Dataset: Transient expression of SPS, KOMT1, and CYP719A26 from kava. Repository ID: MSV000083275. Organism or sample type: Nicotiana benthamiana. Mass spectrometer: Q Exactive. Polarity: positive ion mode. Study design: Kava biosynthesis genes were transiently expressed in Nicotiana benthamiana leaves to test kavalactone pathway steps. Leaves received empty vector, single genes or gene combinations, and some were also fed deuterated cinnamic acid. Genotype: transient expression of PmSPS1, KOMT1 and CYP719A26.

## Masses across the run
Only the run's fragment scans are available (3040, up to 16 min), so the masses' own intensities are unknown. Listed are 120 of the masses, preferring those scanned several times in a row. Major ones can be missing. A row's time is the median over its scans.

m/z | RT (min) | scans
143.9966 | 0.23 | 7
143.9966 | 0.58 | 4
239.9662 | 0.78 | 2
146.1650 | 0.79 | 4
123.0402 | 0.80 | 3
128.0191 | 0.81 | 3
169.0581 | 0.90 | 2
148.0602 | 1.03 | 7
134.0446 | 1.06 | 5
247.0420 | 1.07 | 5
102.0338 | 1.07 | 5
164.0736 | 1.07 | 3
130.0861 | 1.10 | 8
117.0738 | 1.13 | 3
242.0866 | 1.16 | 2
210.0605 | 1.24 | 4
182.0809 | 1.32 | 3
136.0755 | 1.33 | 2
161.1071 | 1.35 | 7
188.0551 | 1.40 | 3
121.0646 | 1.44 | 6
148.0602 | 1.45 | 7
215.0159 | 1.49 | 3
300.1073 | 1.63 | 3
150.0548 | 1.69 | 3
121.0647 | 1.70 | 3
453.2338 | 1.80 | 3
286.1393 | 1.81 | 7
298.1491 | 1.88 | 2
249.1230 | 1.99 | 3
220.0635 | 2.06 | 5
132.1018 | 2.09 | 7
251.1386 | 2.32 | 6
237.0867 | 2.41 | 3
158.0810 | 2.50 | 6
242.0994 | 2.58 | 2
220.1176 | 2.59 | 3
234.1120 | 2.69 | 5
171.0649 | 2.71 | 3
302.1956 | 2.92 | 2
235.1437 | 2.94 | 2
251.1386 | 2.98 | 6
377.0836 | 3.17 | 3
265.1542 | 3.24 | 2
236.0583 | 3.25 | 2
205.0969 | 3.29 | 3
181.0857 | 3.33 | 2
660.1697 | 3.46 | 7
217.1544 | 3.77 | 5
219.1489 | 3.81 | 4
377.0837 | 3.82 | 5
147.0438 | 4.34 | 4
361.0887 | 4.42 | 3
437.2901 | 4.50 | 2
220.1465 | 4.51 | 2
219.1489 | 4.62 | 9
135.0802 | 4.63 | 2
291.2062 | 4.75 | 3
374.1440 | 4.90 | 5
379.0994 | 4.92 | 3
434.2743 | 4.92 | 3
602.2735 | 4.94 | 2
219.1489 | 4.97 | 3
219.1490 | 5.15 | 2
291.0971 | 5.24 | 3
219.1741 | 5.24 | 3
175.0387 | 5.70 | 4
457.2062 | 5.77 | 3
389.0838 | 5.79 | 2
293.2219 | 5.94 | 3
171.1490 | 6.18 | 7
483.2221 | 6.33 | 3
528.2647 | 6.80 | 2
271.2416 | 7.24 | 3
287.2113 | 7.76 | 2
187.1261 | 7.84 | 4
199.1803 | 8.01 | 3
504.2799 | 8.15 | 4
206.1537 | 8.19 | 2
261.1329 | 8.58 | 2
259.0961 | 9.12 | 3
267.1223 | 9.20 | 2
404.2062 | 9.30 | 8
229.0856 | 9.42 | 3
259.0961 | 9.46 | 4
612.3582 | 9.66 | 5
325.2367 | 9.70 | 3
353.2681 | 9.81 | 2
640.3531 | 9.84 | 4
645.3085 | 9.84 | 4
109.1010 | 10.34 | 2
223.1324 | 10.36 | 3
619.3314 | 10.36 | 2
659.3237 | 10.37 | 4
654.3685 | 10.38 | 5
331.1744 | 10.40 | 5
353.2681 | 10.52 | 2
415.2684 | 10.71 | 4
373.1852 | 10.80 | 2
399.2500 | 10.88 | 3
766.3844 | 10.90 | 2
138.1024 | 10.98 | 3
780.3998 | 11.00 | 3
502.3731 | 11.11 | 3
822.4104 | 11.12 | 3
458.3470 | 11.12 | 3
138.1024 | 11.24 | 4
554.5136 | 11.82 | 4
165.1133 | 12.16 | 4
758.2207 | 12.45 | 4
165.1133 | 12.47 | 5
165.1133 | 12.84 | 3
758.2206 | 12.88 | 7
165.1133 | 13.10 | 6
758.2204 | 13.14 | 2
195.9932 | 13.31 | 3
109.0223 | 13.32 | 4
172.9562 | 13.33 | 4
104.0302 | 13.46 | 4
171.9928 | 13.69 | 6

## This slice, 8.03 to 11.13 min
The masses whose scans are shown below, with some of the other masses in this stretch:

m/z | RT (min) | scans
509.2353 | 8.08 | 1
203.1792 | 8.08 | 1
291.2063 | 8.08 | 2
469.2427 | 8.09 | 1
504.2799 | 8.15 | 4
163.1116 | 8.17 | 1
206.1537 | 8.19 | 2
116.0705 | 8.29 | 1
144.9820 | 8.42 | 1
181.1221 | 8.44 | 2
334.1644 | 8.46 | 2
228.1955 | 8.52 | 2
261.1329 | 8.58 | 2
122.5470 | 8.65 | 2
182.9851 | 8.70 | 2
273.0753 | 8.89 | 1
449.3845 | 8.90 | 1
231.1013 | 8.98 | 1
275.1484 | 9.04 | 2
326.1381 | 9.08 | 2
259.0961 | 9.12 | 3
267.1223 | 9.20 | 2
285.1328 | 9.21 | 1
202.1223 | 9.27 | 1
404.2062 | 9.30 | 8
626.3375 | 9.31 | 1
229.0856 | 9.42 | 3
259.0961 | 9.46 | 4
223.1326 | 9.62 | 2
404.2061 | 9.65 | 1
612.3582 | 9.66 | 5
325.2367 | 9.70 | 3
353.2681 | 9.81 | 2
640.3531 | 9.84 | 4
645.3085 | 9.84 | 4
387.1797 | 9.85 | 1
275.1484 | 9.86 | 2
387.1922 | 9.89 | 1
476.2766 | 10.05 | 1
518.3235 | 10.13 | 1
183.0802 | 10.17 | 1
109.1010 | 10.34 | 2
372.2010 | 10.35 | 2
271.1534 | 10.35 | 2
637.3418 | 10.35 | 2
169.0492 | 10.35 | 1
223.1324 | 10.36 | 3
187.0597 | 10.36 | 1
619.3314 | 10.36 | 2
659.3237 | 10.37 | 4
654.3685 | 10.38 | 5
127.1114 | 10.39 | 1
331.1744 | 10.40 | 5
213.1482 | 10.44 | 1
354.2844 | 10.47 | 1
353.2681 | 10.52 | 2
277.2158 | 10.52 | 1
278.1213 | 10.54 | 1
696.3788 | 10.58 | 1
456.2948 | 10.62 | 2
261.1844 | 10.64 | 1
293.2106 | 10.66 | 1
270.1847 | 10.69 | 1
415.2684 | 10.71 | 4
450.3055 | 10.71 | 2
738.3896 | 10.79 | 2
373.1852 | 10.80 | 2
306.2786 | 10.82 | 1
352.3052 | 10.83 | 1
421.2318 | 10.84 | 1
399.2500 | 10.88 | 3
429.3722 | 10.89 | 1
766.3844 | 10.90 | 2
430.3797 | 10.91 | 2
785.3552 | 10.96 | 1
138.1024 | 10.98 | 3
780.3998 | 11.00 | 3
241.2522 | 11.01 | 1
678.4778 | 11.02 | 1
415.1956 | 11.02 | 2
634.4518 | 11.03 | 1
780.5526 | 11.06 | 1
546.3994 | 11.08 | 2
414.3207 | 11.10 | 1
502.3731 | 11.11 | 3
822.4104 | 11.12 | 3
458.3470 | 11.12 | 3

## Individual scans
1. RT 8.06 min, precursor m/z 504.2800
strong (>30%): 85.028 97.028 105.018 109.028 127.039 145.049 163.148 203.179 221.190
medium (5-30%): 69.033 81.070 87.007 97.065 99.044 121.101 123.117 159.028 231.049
Ion C24H42NO10+, likely [M+NH4]+ of C24H38O10; structure open. Class: Prenol lipids.
Peak formulas, by exact mass:
69.033: C4H5O+
81.070: C6H9+
85.028: C4H5O2+
87.007: C3H3O3+
97.028: C5H5O2+
97.065: C6H9O+
99.044: C5H7O2+
105.018: C3H5O4+
109.028: C6H5O2+
121.101: C9H13+
123.117: C9H15+
127.039: C6H7O3+
145.049: C6H9O4+
159.028: C6H7O5+
163.148: C12H19+
203.179: C15H23+
221.190: C15H25O+
231.049: C9H11O7+

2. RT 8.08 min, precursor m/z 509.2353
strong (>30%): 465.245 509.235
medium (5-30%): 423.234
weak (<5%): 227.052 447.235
Elutes with scan 1, and together they fit one molecule, C24H38O10, as [M+NH4]+ there and [M+Na]+ here. So this ion is probably C24H38NaO10+.
Peak formulas, by exact mass:
423.234: C21H36NaO7+ (loss of C3H2O3)
465.245: C23H38NaO8+ (loss of CO2)
509.235: precursor

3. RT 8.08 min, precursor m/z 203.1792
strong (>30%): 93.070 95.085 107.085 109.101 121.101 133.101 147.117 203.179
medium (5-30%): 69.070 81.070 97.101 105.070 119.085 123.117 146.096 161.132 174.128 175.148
The ion is C15H23+.
Peak formulas, by exact mass:
69.070: C5H9+
81.070: C6H9+
93.070: C7H9+
95.085: C7H11+
97.101: C7H13+
105.070: C8H9+ (loss of C7H14)
107.085: C8H11+ (loss of C7H12)
109.101: C8H13+ (loss of C7H10)
119.085: C9H11+ (loss of C6H12)
121.101: C9H13+ (loss of C6H10)
123.117: C9H15+ (loss of C6H8)
133.101: C10H13+ (loss of C5H10)
147.117: C11H15+ (loss of C4H8)
161.132: C12H17+ (loss of C3H6)
175.148: C13H19+ (loss of C2H4)
203.179: precursor

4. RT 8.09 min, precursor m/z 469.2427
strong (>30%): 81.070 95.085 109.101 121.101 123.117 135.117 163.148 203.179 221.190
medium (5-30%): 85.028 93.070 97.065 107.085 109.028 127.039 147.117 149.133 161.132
Comes out with scan 1, and together they fit one molecule, C24H38O10, as [M+NH4]+ there and [M+H-H2O]+ here. That would make the ion C24H37O9+.
Peak formulas, by exact mass:
81.070: C6H9+
85.028: C4H5O2+
93.070: C7H9+
95.085: C7H11+
97.065: C6H9O+
107.085: C8H11+
109.028: C6H5O2+
109.101: C8H13+
121.101: C9H13+
123.117: C9H15+
127.039: C6H7O3+
135.117: C10H15+
147.117: C11H15+
149.133: C11H17+
161.132: C12H17+
163.148: C12H19+
203.179: C15H23+
221.190: C15H25O+

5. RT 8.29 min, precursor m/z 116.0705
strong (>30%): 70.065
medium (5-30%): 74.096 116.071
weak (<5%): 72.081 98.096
Likely Proline, O=C(O)C1CCCN1 or a close isomer (C5H9NO2, [M+H]+). Class: Carboxylic acids and derivatives.
Peak formulas, by exact mass:
70.065: C4H8N+ (loss of CH2O2)
116.071: precursor
Ranked candidates for C5H9NO2 [M+H]+:
0.39 Proline, O=C(O)C1CCCN1
0.03 2-(prop-1-enylamino)acetic acid, CC=CNCC(=O)O
0.58 none of these

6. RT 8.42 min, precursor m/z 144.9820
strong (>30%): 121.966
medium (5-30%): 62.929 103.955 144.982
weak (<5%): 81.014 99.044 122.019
Likely inorganic or metal-containing ion.

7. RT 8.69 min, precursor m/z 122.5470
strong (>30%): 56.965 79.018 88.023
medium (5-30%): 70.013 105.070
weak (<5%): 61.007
No confident formula. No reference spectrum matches.

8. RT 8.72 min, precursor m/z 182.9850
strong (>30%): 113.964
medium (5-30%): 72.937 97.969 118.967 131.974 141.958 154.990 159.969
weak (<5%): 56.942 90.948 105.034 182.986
Likely inorganic or metal-containing ion.

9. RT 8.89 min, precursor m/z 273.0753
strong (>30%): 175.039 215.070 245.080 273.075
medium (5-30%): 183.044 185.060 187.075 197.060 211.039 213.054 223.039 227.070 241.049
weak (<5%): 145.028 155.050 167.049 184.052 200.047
[M+H]+ of C15H12O5; best candidate, uncertain: COc1cc(C=Cc2ccc3c(c2)OCO3)oc(=O)c1. Class: Kavalactones.
Peak formulas, by exact mass:
175.039: C10H7O3+ (loss of C5H6O2)
183.044: C12H7O2+ (loss of C3H6O3)
185.060: C12H9O2+ (loss of C3H4O3)
187.075: C12H11O2+ (loss of C3H2O3)
197.060: C13H9O2+ (loss of C2H4O3)
211.039: C13H7O3+ (loss of C2H6O2)
213.054: C13H9O3+ (loss of C2H4O2)
215.070: C13H11O3+ (loss of C2H2O2)
227.070: C14H11O3+ (loss of CH2O2)
241.049: C14H9O4+ (loss of CH4O)
245.080: C14H13O4+ (loss of CO)
273.075: precursor
Ranked candidates for C15H12O5 [M+H]+:
0.54 COc1cc(C=Cc2ccc3c(c2)OCO3)oc(=O)c1
0.46 none of these

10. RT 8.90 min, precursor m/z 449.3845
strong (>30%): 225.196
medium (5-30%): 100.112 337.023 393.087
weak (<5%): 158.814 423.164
Likely Dicyclohexylurea, O=C(NC1CCCCC1)NC1CCCCC1 (C13H24N2O, [2M+H]+). Another ion of the same compound would help confirm this.
Peak formulas, by exact mass:
100.112: C6H14N+ (*NC1CCCCC1)
225.196: C13H25N2O+

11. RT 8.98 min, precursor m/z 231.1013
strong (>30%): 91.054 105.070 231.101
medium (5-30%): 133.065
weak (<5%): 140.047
Ion formula probably C14H15O3+. The call may need more than this one scan.
Peak formulas, by exact mass:
91.054: C7H7+
105.070: C8H9+
133.065: C9H9O+ (loss of C5H6O2)
231.101: precursor

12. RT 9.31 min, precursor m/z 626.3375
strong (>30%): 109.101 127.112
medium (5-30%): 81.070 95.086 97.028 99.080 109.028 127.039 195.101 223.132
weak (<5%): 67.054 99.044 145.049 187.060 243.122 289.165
[M+NH4]+ of C28H48O14; a weak lead is CC(=O)OCC1OC(CO)(OC2OC(CO)C(O)C(OC(=O)CCCC(C)C)C2OC(=O)CCCC(C)C)C(O)C1O or something close to it. Class: Saccharolipids.
Peak formulas, by exact mass:
67.054: C5H7+
81.070: C6H9+
95.086: C7H11+
97.028: C5H5O2+
99.080: C6H11O+
109.028: C6H5O2+
109.101: C8H13+
127.039: C6H7O3+
127.112: C8H15O+
195.101: C11H15O3+
223.132: C13H19O3+
243.122: C12H19O5+

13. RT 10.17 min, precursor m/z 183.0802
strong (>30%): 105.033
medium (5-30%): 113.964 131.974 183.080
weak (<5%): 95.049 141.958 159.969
[M+H]+ of C13H10O: Benzophenone, O=C(c1ccccc1)c1ccccc1. Class: Benzene and substituted derivatives.
Peak formulas, by exact mass:
105.033: C7H5O+ benzoyl
183.080: precursor
Ranked candidates for C13H10O [M+H]+:
0.94 Benzophenone, O=C(c1ccccc1)c1ccccc1
0.06 none of these

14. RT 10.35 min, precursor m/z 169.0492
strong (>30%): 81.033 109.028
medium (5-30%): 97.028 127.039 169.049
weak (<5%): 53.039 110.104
The ion is C8H9O4+.
Peak formulas, by exact mass:
81.033: C5H5O+ (loss of C3H4O3)
97.028: C5H5O2+ (loss of C3H4O2)
109.028: C6H5O2+ (loss of C2H4O2)
127.039: C6H7O3+ (loss of C2H2O)
169.049: precursor

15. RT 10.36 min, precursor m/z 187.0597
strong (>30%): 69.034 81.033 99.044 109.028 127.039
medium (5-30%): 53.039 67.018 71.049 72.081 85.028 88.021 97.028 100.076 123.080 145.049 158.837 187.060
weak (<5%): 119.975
The ion is C8H11O5+.
Peak formulas, by exact mass:
53.039: C4H5+
67.018: C4H3O+
69.034: C4H5O+
71.049: C4H7O+
81.033: C5H5O+
85.028: C4H5O2+
97.028: C5H5O2+ (loss of C3H6O3)
99.044: C5H7O2+ (loss of C3H4O3)
109.028: C6H5O2+ (loss of C2H6O3)
127.039: C6H7O3+ (loss of C2H4O2)
145.049: C6H9O4+ (loss of C2H2O)
187.060: precursor
Ranked candidates for C8H12O6 [M+H-H2O]+:
0.24 CC(=O)OC1C(O)C2COC(O2)C1O
0.23 CC(=O)OC1C2OCC(O2)C(O)C1O
0.53 none of these

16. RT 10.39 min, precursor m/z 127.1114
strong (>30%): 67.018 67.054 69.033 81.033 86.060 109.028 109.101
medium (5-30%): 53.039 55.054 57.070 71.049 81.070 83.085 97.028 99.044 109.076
The ion is C8H15O+.
Peak formulas, by exact mass:
53.039: C4H5+ (loss of C4H10O)
55.054: C4H7+ (loss of C4H8O)
57.070: C4H9+ (loss of C4H6O)
67.054: C5H7+ (loss of C3H8O)
69.033: C4H5O+ (loss of C4H10)
71.049: C4H7O+ (loss of C4H8)
81.070: C6H9+ (loss of C2H6O)
83.085: C6H11+ (loss of C2H4O)
109.101: C8H13+ (loss of H2O)

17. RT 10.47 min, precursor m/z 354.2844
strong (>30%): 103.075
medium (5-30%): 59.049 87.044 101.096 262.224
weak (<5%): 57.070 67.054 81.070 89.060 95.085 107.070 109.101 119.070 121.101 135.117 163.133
[M+NH4]+ of C17H36O6; best candidate, uncertain: CCCCOCCOCCOCOCCOCCOCCCC.
Peak formulas, by exact mass:
59.049: C3H7O+
81.070: C6H9+
87.044: C4H7O2+
101.096: C6H13O+
103.075: C5H11O2+
119.070: C5H11O3+
Ranked candidates for C17H36O6 [M+NH4]+:
0.54 CCCCOCCOCCOCOCCOCCOCCCC
0.06 CC(C)COCCOCCOCOCCOCCOCC(C)C
0.40 none of these

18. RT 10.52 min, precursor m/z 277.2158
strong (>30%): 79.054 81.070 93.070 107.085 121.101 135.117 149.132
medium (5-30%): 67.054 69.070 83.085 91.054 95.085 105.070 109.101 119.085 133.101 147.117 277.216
The ion is C18H29O2+.
Peak formulas, by exact mass:
67.054: C5H7+
69.070: C5H9+
79.054: C6H7+
81.070: C6H9+
83.085: C6H11+
91.054: C7H7+
93.070: C7H9+
95.085: C7H11+
105.070: C8H9+
107.085: C8H11+
109.101: C8H13+
119.085: C9H11+
121.101: C9H13+
133.101: C10H13+
135.117: C10H15+
147.117: C11H15+
149.132: C11H17+
277.216: precursor

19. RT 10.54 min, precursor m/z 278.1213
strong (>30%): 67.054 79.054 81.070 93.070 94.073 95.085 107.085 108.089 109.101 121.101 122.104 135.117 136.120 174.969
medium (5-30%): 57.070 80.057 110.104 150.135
Small ions: 135.117 C10H15+, 121.101 C9H13+, 109.101 C8H13+, 107.085 C8H11+, 95.085 C7H11+, 93.070 C7H9+, 81.070 C6H9+, 79.054 C6H7+, 67.054 C5H7+, 57.070 C4H9+. No confident formula. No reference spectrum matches.

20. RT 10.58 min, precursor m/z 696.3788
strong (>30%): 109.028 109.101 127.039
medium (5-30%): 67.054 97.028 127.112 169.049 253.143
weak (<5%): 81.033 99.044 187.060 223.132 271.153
Ion C32H58NO15+, likely [M+NH4]+ of C32H54O15; structure open. Class: Saccharolipids.
Peak formulas, by exact mass:
67.054: C5H7+
81.033: C5H5O+
97.028: C5H5O2+
109.028: C6H5O2+
109.101: C8H13+
127.039: C6H7O3+
127.112: C8H15O+
169.049: C8H9O4+
223.132: C13H19O3+
253.143: C14H21O4+
Ranked candidates for C32H54O15 [M+NH4]+:
0.08 CCC(C)CCCC(=O)OC1C(COC(C)=O)OC(OCC2(O)OC(CO)C(OC(C)=O)C2OC(=O)CCCC(C)CC)C(O)C1O
0.05 CC(=O)OCC1OC(OCC2(O)OC(CO)C(OC(C)=O)C2OC(=O)CCCCC(C)C)C(O)C(O)C1OC(=O)CCCCC(C)C
0.87 none of these

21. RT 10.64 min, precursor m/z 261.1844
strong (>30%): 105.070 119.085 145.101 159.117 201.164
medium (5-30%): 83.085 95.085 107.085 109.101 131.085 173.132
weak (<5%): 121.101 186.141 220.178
The ion is C17H25O2+. Class: Prenol lipids.
Peak formulas, by exact mass:
83.085: C6H11+
95.085: C7H11+
105.070: C8H9+
107.085: C8H11+
109.101: C8H13+
119.085: C9H11+
131.085: C10H11+
145.101: C11H13+
159.117: C12H15+
173.132: C13H17+ (loss of C4H8O2)
201.164: C15H21+ (loss of C2H4O2)

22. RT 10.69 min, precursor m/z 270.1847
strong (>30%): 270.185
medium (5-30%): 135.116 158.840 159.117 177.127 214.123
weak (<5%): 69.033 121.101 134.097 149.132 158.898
Ion C18H24NO+, likely [M+H]+ of C18H23NO; structure open.
Peak formulas, by exact mass:
69.033: C4H5O+
121.101: C9H13+
134.097: C9H12N+
135.116: C10H15+
149.132: C11H17+
159.117: C12H15+
177.127: C12H17O+ (loss of C6H7N)
214.123: C14H16NO+ (loss of C4H8)
270.185: precursor

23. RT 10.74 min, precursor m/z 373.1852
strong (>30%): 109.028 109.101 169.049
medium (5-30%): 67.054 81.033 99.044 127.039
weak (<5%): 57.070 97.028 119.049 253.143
The ion is C18H29O8+.
Peak formulas, by exact mass:
57.070: C4H9+
67.054: C5H7+
81.033: C5H5O+
99.044: C5H7O2+
109.028: C6H5O2+
109.101: C8H13+
127.039: C6H7O3+
169.049: C8H9O4+
253.143: C14H21O4+

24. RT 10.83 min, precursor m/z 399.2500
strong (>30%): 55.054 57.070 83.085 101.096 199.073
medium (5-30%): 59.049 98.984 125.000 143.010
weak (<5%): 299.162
Tri(butoxyethyl)phosphate, C18H39O7P, [M+H]+, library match (level 2). SMILES O(CCCC)CCOP(=O)(OCCOCCCC)OCCOCCCC.
Peak formulas, by exact mass:
55.054: C4H7+
57.070: C4H9+
59.049: C3H7O+
83.085: C6H11+
98.984: H4O4P+
101.096: C6H13O+
125.000: C2H6O4P+
143.010: C2H8O5P+
199.073: C6H16O5P+
299.162: C12H28O6P+

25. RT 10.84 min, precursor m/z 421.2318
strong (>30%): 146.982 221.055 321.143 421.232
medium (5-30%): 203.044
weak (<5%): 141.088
Comes out with scan 24, and the two masses fit one molecule, C18H39O7P, as [M+H]+ there and [M+Na]+ here. The ion is then C18H39NaO7P+.
Peak formulas, by exact mass:
141.088: C6H14NaO2+
146.982: C2H5NaO4P+
203.044: C6H13NaO4P+
221.055: C6H15NaO5P+
321.143: C12H27NaO6P+
421.232: precursor
Ranked candidates for C18H39O7P [M+Na]+:
0.17 Tri(butoxyethyl)phosphate, CCCCOCCOP(=O)(OCCOCCCC)OCCOCCCC
0.83 none of these

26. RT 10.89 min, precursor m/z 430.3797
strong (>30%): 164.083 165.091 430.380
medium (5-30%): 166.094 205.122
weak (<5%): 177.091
Small ions: 165.091 C10H13O2+. No confident formula. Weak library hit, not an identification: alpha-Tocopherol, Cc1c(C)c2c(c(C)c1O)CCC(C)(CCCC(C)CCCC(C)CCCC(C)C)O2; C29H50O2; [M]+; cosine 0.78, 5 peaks.

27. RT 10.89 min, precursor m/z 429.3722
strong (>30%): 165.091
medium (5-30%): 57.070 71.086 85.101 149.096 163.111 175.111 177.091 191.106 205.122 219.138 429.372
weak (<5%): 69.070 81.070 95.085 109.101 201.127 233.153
The ion is C29H49O2+. Class: Prenol lipids.
Peak formulas, by exact mass:
57.070: C4H9+
71.086: C5H11+
85.101: C6H13+
95.085: C7H11+
149.096: C10H13O+
163.111: C11H15O+
165.091: C10H13O2+
175.111: C12H15O+
177.091: C11H13O2+
191.106: C12H15O2+
205.122: C13H17O2+
219.138: C14H19O2+
429.372: precursor

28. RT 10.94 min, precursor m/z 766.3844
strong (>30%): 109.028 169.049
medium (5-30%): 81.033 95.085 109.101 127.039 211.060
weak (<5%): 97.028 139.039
Ion C35H60NO17+, likely [M+NH4]+ of C35H56O17; structure open. Class: Saccharolipids.
Peak formulas, by exact mass:
81.033: C5H5O+
95.085: C7H11+
109.028: C6H5O2+
109.101: C8H13+
127.039: C6H7O3+
169.049: C8H9O4+
211.060: C10H11O5+

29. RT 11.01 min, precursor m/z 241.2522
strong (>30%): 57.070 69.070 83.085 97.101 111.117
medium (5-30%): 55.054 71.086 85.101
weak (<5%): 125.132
The ion is C16H33O+.
Peak formulas, by exact mass:
55.054: C4H7+
57.070: C4H9+
69.070: C5H9+
71.086: C5H11+
83.085: C6H11+
85.101: C6H13+
97.101: C7H13+
111.117: C8H15+
125.132: C9H17+

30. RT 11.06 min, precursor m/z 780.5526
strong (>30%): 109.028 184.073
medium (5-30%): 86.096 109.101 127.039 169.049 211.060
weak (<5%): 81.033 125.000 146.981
Ion C44H79NO8P+, likely [M+H]+ of C44H78NO8P; structure open. Class: Glycerophospholipids.
Peak formulas, by exact mass:
86.096: C5H12N+
109.028: C6H5O2+
109.101: C8H13+
127.039: C6H7O3+
169.049: C8H9O4+
184.073: C5H15NO4P+
211.060: C10H11O5+

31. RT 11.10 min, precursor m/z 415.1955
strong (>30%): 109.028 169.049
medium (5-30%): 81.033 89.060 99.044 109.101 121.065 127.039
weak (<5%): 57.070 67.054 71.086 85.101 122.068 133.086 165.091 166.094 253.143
The ion is C20H31O9+.
Peak formulas, by exact mass:
67.054: C5H7+
71.086: C5H11+
81.033: C5H5O+
89.060: C4H9O2+
99.044: C5H7O2+
109.028: C6H5O2+
109.101: C8H13+
121.065: C8H9O+
127.039: C6H7O3+
169.049: C8H9O4+
253.143: C14H21O4+

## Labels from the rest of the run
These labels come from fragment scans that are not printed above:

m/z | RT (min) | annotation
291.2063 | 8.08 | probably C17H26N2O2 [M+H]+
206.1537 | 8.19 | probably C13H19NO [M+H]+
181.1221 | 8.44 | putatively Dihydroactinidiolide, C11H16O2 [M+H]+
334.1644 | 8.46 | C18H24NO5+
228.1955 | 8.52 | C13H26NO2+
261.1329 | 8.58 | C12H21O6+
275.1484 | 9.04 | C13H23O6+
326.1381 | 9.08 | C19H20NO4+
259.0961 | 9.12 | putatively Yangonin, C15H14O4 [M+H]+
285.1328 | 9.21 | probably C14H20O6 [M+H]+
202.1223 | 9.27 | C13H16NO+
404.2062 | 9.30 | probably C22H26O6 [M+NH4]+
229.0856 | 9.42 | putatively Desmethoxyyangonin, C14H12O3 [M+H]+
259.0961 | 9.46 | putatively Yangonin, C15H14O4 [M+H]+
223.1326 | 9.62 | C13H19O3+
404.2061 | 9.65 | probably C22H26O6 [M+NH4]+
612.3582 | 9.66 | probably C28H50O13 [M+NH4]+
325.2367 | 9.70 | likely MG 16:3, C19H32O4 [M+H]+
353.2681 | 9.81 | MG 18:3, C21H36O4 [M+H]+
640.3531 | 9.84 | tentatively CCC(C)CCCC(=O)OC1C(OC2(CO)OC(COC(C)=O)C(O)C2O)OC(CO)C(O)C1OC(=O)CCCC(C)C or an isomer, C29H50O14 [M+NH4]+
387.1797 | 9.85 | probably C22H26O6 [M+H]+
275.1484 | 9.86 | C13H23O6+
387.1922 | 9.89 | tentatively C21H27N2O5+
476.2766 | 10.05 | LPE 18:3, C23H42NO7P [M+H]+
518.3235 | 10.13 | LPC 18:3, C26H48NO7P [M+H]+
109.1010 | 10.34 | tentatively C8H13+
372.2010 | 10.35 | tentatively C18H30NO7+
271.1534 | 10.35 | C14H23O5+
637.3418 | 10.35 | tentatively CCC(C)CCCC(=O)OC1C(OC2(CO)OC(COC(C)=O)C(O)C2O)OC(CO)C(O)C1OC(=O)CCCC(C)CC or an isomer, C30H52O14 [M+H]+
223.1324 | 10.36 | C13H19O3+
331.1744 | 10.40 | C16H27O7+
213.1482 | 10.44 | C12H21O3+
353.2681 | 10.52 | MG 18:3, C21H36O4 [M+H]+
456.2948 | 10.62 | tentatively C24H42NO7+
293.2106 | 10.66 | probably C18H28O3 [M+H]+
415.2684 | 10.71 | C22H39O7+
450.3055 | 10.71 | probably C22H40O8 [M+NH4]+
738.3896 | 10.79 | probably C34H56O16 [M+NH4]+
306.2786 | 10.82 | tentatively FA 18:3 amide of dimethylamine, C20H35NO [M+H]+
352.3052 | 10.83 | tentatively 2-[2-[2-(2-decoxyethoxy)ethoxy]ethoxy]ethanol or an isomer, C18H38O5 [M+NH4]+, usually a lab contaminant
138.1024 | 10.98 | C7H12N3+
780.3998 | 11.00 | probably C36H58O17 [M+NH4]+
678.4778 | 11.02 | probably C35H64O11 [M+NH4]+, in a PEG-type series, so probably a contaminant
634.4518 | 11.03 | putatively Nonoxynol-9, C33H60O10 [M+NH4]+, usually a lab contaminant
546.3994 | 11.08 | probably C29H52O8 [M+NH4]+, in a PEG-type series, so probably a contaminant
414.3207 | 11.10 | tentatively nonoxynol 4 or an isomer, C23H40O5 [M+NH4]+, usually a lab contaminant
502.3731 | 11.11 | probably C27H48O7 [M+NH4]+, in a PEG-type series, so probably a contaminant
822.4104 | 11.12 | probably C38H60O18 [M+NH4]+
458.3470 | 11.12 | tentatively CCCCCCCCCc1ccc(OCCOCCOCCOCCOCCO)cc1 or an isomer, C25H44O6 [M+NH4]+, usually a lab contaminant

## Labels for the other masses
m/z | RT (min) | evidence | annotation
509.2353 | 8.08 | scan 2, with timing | probably [M+Na]+ of the molecule that gives 504.2799 (C24H38O10)
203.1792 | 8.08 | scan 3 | C15H23+
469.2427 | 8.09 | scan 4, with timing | probably [M+H-H2O]+ of the molecule that gives 504.2799 (C24H38O10)
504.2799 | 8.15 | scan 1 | probably C24H38O10 [M+NH4]+
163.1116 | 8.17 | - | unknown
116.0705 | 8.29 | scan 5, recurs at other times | likely Proline or an isomer, C5H9NO2 [M+H]+ (perhaps background, or a peak's tail)
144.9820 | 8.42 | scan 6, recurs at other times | probably an inorganic or metal-containing ion (perhaps background, or a peak's tail)
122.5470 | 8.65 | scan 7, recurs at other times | unknown (perhaps background, or a peak's tail)
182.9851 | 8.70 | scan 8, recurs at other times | probably an inorganic or metal-containing ion (perhaps background, or a peak's tail)
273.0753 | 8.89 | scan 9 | tentatively COc1cc(C=Cc2ccc3c(c2)OCO3)oc(=O)c1, C15H12O5 [M+H]+
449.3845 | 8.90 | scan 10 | likely Dicyclohexylurea, C13H24N2O [2M+H]+, usually a lab contaminant
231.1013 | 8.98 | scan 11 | tentatively C14H15O3+
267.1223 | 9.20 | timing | probably [M+H-H2O]+ of the molecule that gives 285.1328 (C14H20O6)
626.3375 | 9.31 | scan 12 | tentatively CC(=O)OCC1OC(CO)(OC2OC(CO)C(O)C(OC(=O)CCCC(C)C)C2OC(=O)CCCC(C)C)C(O)C1O or an isomer, C28H48O14 [M+NH4]+
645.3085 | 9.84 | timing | probably [M+Na]+ of the molecule that gives 640.3531 (C29H50O14)
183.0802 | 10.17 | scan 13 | Benzophenone, C13H10O [M+H]+, usually a lab contaminant
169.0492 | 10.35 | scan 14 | C8H9O4+
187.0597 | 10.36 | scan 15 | C8H11O5+
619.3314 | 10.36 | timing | probably [M+H-H2O]+ of the molecule that gives 637.3418 (C30H52O14)
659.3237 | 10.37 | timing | probably [M+Na]+ of the molecule that gives 637.3418 (C30H52O14)
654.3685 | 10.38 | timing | probably [M+NH4]+ of the molecule that gives 637.3418 (C30H52O14)
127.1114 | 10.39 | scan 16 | C8H15O+
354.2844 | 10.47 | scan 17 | tentatively CCCCOCCOCCOCOCCOCCOCCCC, C17H36O6 [M+NH4]+, usually a lab contaminant
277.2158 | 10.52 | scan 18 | C18H29O2+
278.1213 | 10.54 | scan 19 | unknown
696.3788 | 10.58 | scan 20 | probably C32H54O15 [M+NH4]+
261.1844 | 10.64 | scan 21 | C17H25O2+
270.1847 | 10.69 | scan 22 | probably C18H23NO [M+H]+
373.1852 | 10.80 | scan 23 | C18H29O8+
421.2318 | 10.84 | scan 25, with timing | probably [M+Na]+ of the molecule that gives 399.2500 (putatively Tri(butoxyethyl)phosphate), usually a lab contaminant
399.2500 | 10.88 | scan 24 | putatively Tri(butoxyethyl)phosphate, C18H39O7P [M+H]+, usually a lab contaminant
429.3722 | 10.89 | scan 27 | C29H49O2+
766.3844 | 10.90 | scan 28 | probably C35H56O17 [M+NH4]+
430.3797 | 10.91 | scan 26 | unknown
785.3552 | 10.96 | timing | probably [M+Na]+ of the molecule that gives 780.3998 (C36H58O17)
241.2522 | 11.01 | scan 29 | C16H33O+
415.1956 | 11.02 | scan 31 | C20H31O9+
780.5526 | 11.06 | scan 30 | probably C44H78NO8P [M+H]+

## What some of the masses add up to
- At 8.15 min, 3 masses probably come from one molecule, C24H38O10: 504.2799 [M+NH4]+, 509.2353 [M+Na]+ and 469.2427 [M+H-H2O]+.
- At 9.21 min, 2 masses probably come from one molecule, C14H20O6: 285.1328 [M+H]+ and 267.1223 [M+H-H2O]+.
- At 9.84 min, 2 masses probably come from one molecule, tentatively CCC(C)CCCC(=O)OC1C(OC2(CO)OC(COC(C)=O)C(O)C2O)OC(CO)C(O)C1OC(=O)CCCC(C)C or an isomer (C29H50O14): 640.3531 [M+NH4]+ and 645.3085 [M+Na]+.
- At 10.35 min, 4 masses probably come from one molecule, tentatively CCC(C)CCCC(=O)OC1C(OC2(CO)OC(COC(C)=O)C(O)C2O)OC(CO)C(O)C1OC(=O)CCCC(C)CC or an isomer (C30H52O14): 637.3418 [M+H]+, 659.3237 [M+Na]+, 654.3685 [M+NH4]+ and 619.3314 [M+H-H2O]+.
- At 10.88 min, 2 masses probably come from one molecule, putatively Tri(butoxyethyl)phosphate (C18H39O7P), usually a lab contaminant: 399.2500 [M+H]+ and 421.2318 [M+Na]+.
- At 11.00 min, 2 masses probably come from one molecule, C36H58O17: 780.3998 [M+NH4]+ and 785.3552 [M+Na]+.